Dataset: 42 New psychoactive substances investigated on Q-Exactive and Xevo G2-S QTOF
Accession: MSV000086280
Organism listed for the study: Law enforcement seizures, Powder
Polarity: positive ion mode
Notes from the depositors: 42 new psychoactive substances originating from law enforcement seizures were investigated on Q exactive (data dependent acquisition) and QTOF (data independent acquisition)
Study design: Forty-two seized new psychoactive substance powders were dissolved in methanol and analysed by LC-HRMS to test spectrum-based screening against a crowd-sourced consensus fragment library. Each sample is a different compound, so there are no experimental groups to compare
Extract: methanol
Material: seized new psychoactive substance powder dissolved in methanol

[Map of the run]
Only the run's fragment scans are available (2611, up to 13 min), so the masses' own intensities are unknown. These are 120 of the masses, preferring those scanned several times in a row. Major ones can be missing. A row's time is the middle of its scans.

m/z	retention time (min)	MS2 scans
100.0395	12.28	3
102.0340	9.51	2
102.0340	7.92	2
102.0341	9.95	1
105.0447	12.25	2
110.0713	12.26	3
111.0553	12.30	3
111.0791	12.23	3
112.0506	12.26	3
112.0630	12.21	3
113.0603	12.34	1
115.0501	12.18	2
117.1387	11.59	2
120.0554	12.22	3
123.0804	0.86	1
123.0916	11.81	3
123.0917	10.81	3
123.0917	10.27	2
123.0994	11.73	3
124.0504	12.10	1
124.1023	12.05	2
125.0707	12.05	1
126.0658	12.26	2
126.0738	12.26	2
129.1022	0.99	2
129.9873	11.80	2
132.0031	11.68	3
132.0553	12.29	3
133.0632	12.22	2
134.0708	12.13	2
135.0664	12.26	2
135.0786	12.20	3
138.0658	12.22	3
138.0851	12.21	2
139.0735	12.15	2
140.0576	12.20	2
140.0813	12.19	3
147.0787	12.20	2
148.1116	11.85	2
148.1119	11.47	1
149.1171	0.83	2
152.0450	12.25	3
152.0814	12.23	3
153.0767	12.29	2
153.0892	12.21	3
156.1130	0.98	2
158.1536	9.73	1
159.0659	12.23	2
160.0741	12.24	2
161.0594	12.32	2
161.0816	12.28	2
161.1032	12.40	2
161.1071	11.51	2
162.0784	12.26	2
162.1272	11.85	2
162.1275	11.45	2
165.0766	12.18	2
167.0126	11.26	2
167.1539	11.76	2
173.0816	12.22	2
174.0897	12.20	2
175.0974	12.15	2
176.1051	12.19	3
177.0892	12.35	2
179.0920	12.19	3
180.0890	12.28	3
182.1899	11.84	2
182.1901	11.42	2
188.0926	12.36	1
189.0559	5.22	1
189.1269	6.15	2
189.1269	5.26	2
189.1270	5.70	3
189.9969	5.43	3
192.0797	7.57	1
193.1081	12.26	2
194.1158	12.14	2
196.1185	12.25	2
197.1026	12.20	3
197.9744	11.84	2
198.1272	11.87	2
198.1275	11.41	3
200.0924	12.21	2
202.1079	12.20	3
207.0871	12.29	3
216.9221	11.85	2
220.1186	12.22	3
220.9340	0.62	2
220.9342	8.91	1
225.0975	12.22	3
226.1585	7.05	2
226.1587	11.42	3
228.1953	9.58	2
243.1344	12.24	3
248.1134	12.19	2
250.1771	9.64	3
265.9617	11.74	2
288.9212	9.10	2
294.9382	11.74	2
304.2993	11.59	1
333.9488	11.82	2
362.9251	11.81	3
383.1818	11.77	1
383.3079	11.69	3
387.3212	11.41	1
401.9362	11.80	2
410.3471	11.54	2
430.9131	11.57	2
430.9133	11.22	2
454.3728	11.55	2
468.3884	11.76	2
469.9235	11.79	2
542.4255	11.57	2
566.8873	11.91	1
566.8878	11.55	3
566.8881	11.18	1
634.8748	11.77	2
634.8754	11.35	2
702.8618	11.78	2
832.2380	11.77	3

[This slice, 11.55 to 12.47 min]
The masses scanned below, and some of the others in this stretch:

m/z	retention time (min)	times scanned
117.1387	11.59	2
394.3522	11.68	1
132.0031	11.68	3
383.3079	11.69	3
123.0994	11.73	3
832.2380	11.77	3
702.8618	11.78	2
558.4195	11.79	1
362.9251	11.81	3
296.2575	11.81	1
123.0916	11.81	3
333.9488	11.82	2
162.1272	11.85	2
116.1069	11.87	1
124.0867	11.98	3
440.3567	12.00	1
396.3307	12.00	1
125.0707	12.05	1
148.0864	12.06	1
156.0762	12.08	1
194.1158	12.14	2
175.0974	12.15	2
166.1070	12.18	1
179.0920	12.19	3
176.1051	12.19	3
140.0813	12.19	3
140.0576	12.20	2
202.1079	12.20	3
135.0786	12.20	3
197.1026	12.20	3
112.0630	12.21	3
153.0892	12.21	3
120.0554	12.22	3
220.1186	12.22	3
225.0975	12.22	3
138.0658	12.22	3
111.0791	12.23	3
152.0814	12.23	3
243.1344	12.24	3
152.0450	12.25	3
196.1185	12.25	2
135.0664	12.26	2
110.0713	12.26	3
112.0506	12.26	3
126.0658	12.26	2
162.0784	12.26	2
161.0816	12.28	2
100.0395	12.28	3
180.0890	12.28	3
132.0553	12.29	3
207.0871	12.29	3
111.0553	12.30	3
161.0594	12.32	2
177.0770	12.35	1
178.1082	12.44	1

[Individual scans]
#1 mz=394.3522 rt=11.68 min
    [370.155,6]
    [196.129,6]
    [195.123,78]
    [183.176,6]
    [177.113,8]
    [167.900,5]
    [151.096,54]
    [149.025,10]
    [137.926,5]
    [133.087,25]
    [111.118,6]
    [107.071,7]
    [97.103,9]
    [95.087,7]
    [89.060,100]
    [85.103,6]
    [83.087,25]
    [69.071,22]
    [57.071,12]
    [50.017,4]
C21H48NO5+; most likely C21H44O5 as [M+NH4]+. No structure assigned. (p = 0.94).
Structure candidates for C21H44O5 [M+NH4]+, most likely first:
  2-[2-[2-(2-tridecoxyethoxy)ethoxy]ethoxy]ethanol, CCCCCCCCCCCCCOCCOCCOCCOCCO: 13%
  2-[2-[2-(2-tridecan-7-yloxyethoxy)ethoxy]ethoxy]ethanol, CCCCCCC(CCCCCC)OCCOCCOCCOCCO: 6%
  CCCCCCCCCCCC(C)OCCOCCOCCOCCO (in silico): 4%
  something else: 77%
Assigned peaks:
  57.071 C4H9+
  69.071 C5H9+
  83.087 C6H11+
  85.103 C6H13+
  95.087 C7H11+
  97.103 C7H13+
  107.071 C4H11O3+
  111.118 C8H15+
  151.096 C6H15O4+
  183.176 C12H23O+
  195.123 C8H19O5+

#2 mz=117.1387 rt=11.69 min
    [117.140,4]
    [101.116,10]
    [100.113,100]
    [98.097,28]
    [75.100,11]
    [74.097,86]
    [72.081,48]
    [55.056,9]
C6H17N2+; most likely C6H16N2 as [M+H]+. No structure assigned. (p = 0.95).
Structure candidates for C6H16N2 [M+H]+, most likely first:
  N',N'-diethylethane-1,2-diamine, CCN(CC)CCN: 13%
  something else: 87%
Assigned peaks:
  55.056 C4H7+
  72.081 C4H10N+
  74.097 C4H12N+
  100.113 C6H14N+
  117.140 precursor

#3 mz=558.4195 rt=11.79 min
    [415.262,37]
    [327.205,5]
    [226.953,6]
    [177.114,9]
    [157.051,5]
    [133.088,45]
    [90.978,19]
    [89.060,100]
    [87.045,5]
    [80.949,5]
C27H60NO10+; most likely C27H56O10 as [M+NH4]+. No structure assigned. (p = 0.96).
Structure candidates for C27H56O10 [M+NH4]+, most likely first:
  CCCCCCCCCOCCOCCOCCOCCOCCOCCOCCOCCOCCO: 15%
  CCCCCCCC(C)OCCOCCOCCOCCOCCOCCOCCOCCOCCO (in silico): 6%
  something else: 79%
Assigned peaks:
  87.045 C4H7O2+
  89.060 C4H9O2+
  133.088 C6H13O3+
  157.051 C7H9O4+
  177.114 C8H17O4+
  327.205 C14H31O8+

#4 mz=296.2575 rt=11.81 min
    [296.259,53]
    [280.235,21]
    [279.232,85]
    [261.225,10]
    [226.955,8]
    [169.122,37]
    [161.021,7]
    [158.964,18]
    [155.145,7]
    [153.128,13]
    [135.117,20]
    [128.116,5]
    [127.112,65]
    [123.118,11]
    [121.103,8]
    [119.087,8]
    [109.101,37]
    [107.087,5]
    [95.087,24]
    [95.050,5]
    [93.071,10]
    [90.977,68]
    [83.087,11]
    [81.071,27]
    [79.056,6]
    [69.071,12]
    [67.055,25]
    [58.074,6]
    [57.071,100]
The ion is C18H34NO2+. (p = 0.99).
Assigned peaks:
  57.071 C4H9+
  67.055 C5H7+
  69.071 C5H9+
  79.056 C6H7+
  81.071 C6H9+
  83.087 C6H11+
  93.071 C7H9+
  95.050 C6H7O+
  95.087 C7H11+
  107.087 C8H11+
  109.101 C8H13+
  119.087 C9H11+
  121.103 C9H13+
  123.118 C9H15+
  127.112 C8H15O+
  135.117 C10H15+
  153.128 C10H17O+
  155.145 C10H19O+
  169.122 C10H17O2+
  279.232 C18H31O2+
  296.259 precursor

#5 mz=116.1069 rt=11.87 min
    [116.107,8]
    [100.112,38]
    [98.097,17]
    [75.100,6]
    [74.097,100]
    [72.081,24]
The ion is C6H14NO+. (p = 1.00).
Assigned peaks:
  72.081 C4H10N+
  74.097 C4H12N+
  98.097 C6H12N+
  116.107 precursor

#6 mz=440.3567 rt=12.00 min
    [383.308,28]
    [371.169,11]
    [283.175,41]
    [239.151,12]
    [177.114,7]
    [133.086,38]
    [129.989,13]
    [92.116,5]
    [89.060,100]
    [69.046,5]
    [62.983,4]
C22H50NO7+; most likely C22H46O7 as [M+NH4]+. No structure assigned. (p = 0.96).
Structure candidates for C22H46O7 [M+NH4]+, most likely first:
  CCCCCCCCC(C)OCCOCCOCCOCCOCCOCCO (in silico): 10%
  CCCCCC(CCCC)OCCOCCOCCOCCOCCOCCO: 8%
  CCCCCCC(CCC)OCCOCCOCCOCCOCCOCCO: 6%
  CCCCCCCCCCOCCOCCOCCOCCOCCOCCO: 4%
  CCCCCCCC(CC)OCCOCCOCCOCCOCCOCCO (in silico): 4%
  something else: 68%
Assigned peaks:
  89.060 C4H9O2+
  133.086 C6H13O3+
  177.114 C8H17O4+
  239.151 C10H23O6+
  283.175 C12H27O7+

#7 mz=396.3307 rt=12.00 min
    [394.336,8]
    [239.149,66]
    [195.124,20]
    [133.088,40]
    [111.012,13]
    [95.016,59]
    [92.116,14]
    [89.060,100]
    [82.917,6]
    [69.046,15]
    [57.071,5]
C20H46NO6+; most likely C20H42O6 as [M+NH4]+. No structure assigned. (p = 0.97).
Structure candidates for C20H42O6 [M+NH4]+, most likely first:
  CCCCCCCCC(C)OCCOCCOCCOCCOCCO: 13%
  2-[2-[2-[2-(2-decoxyethoxy)ethoxy]ethoxy]ethoxy]ethanol, CCCCCCCCCCOCCOCCOCCOCCOCCO: 7%
  CCCCCCCC(CC)OCCOCCOCCOCCOCCO: 6%
  CCCCCCC(CCC)OCCOCCOCCOCCOCCO: 4%
  something else: 70%
Assigned peaks:
  57.071 C4H9+
  89.060 C4H9O2+
  133.088 C6H13O3+
  195.124 C8H19O5+
  239.149 C10H23O6+

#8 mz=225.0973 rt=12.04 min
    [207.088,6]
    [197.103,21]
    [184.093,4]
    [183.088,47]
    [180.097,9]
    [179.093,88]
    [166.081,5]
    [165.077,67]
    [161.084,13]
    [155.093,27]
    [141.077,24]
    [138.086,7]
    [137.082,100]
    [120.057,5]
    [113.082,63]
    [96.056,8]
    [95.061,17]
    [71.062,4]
C9H13N4O3+; most likely C9H12N4O3 as [M+H]+. No structure assigned. (p = 0.85).
Assigned peaks:
  71.062 C3H7N2+
  95.061 C5H7N2+
  96.056 C4H6N3+
  113.082 C4H9N4+
  137.082 C6H9N4+
  141.077 C5H9N4O+
  155.093 C6H11N4O+
  165.077 C7H9N4O+
  179.093 C8H11N4O+
  183.088 C7H11N4O2+
  197.103 C8H13N4O2+
  207.088 C9H11N4O2+

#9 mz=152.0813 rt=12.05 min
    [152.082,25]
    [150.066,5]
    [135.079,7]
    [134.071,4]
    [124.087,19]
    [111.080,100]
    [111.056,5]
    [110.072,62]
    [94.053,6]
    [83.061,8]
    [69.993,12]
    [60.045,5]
Ion formula probably C7H10N3O+. (p = 0.80).
Assigned peaks:
  60.045 C2H6NO+
  83.061 C4H7N2+
  110.072 C5H8N3+
  111.056 C5H7N2O+
  124.087 C6H10N3+
  134.071 C7H8N3+
  152.082 precursor

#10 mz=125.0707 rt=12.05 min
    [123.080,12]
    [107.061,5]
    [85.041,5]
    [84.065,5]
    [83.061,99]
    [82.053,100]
C6H9N2O+; most likely C6H8N2O as [M+H]+. No structure assigned. (p = 0.85).
Assigned peaks:
  83.061 C4H7N2+
  85.041 C3H5N2O+
  107.061 C6H7N2+

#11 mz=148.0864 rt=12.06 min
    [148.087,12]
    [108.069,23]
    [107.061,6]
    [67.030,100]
The ion is C8H10N3+. (p = 1.00).
Structure candidates for C8H9N3 [M+H]+, most likely first:
  5,7-dimethylimidazo[1,2-a]pyrimidine, Cc1cc(C)n2ccnc2n1: 19%
  something else: 81%
Assigned peaks:
  67.030 C3H3N2+
  107.061 C6H7N2+
  148.087 precursor

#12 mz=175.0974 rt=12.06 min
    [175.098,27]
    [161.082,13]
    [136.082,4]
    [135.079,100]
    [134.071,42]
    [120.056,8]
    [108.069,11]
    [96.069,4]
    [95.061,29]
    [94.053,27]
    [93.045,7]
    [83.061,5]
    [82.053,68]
Ion formula probably C9H11N4+. (p = 0.81).
Assigned peaks:
  83.061 C4H7N2+
  93.045 C5H5N2+
  95.061 C5H7N2+
  120.056 C6H6N3+
  134.071 C7H8N3+
  161.082 C8H9N4+
  175.098 precursor

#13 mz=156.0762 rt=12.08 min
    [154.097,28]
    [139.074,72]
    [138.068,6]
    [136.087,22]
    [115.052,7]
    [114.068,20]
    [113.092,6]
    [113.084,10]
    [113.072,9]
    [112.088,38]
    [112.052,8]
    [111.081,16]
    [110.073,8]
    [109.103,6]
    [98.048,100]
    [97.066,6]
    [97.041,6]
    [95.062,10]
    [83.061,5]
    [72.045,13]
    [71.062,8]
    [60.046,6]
C6H10N3O2+; most likely C6H9N3O2 as [M+H]+. No structure assigned. (p = 0.89).
Assigned peaks:
  60.046 C2H6NO+
  71.062 C3H7N2+
  72.045 C3H6NO+
  83.061 C4H7N2+
  95.062 C5H7N2+
  97.041 C4H5N2O+
  110.073 C5H8N3+
  112.052 C4H6N3O+
  112.088 C5H10N3+
  113.072 C5H9N2O+
  115.052 C4H7N2O2+
  138.068 C6H8N3O+

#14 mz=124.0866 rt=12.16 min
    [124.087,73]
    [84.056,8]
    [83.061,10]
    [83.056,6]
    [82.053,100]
The ion is C6H10N3+. (p = 0.99).
Assigned peaks:
  83.061 C4H7N2+
  124.087 precursor

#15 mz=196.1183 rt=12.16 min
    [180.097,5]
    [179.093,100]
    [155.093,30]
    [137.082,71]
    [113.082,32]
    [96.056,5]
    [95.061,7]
The ion is C8H14N5O+. (p = 0.98).
Assigned peaks:
  95.061 C5H7N2+
  96.056 C4H6N3+
  113.082 C4H9N4+
  137.082 C6H9N4+
  155.093 C6H11N4O+
  179.093 C8H11N4O+

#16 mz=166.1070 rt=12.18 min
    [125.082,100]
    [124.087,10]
The ion is C7H12N5+. (p = 1.00).
Assigned peaks:
  124.087 C6H10N3+
  125.082 C5H9N4+

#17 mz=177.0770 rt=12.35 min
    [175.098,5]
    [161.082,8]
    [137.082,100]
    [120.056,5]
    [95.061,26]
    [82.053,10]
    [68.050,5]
The ion is C8H9N4O+. (p = 0.96).
Assigned peaks:
  68.050 C4H6N+
  95.061 C5H7N2+
  120.056 C6H6N3+

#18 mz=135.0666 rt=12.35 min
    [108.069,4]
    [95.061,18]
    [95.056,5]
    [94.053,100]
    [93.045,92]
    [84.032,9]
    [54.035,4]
C6H7N4+; most likely C6H6N4 as [M+H]+. No structure assigned. (p = 0.86).
Assigned peaks:
  54.035 C3H4N+
  93.045 C5H5N2+
  95.061 C5H7N2+

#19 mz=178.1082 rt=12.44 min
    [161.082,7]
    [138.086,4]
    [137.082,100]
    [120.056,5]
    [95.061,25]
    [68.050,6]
The ion is C8H12N5+. (p = 1.00).
Assigned peaks:
  68.050 C4H6N+
  95.061 C5H7N2+
  120.056 C6H6N3+
  137.082 C6H9N4+
  161.082 C8H9N4+

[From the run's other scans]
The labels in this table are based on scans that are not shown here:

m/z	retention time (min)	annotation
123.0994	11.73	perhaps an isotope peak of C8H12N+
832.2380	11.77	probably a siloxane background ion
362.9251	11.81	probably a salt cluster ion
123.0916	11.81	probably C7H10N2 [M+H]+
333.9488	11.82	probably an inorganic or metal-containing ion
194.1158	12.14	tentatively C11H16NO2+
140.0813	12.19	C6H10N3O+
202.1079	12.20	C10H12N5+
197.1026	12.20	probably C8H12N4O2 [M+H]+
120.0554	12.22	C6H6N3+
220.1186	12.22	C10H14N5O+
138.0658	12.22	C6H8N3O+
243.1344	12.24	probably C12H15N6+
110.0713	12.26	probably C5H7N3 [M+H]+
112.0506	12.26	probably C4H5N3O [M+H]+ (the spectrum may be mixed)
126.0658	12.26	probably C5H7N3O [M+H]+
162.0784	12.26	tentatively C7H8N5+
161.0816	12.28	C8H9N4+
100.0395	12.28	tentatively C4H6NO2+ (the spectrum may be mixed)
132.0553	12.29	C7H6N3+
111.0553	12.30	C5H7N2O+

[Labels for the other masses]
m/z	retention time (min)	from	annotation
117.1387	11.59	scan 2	probably C6H16N2 [M+H]+
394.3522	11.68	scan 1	probably C21H44O5 [M+NH4]+
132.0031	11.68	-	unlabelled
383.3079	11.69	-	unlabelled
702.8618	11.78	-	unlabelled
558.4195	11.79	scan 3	probably C27H56O10 [M+NH4]+
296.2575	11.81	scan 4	C18H34NO2+
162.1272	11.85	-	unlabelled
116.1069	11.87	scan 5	C6H14NO+
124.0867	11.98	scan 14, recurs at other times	C6H10N3+ (perhaps background, or a peak's tail)
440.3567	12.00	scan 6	probably C22H46O7 [M+NH4]+
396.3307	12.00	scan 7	probably C20H42O6 [M+NH4]+
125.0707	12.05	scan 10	probably C6H8N2O [M+H]+
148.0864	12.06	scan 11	C8H10N3+
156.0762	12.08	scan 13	probably C6H9N3O2 [M+H]+
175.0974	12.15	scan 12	tentatively C9H11N4+
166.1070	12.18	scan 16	C7H12N5+
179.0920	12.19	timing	probably [M+H-H2O]+ of the molecule that gives 197.1026 (C8H12N4O2)
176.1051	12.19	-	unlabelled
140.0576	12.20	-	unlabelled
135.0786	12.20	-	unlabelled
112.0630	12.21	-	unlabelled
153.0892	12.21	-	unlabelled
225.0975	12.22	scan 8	probably C9H12N4O3 [M+H]+
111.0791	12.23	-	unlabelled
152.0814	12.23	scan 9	tentatively C7H10N3O+
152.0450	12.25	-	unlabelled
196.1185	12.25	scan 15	C8H14N5O+
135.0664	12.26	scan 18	probably C6H6N4 [M+H]+
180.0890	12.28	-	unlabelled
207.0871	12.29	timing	probably [M+H-H2O]+ of the molecule that gives 225.0975 (C9H12N4O3)
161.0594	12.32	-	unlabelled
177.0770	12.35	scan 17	C8H9N4O+
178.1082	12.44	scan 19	C8H12N5+

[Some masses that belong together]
- At 12.20 min, 2 masses probably come from one molecule, C8H12N4O2: 197.1026 [M+H]+ and 179.0920 [M+H-H2O]+.
- At 12.22 min, 2 masses probably come from one molecule, C9H12N4O3: 225.0975 [M+H]+ and 207.0871 [M+H-H2O]+.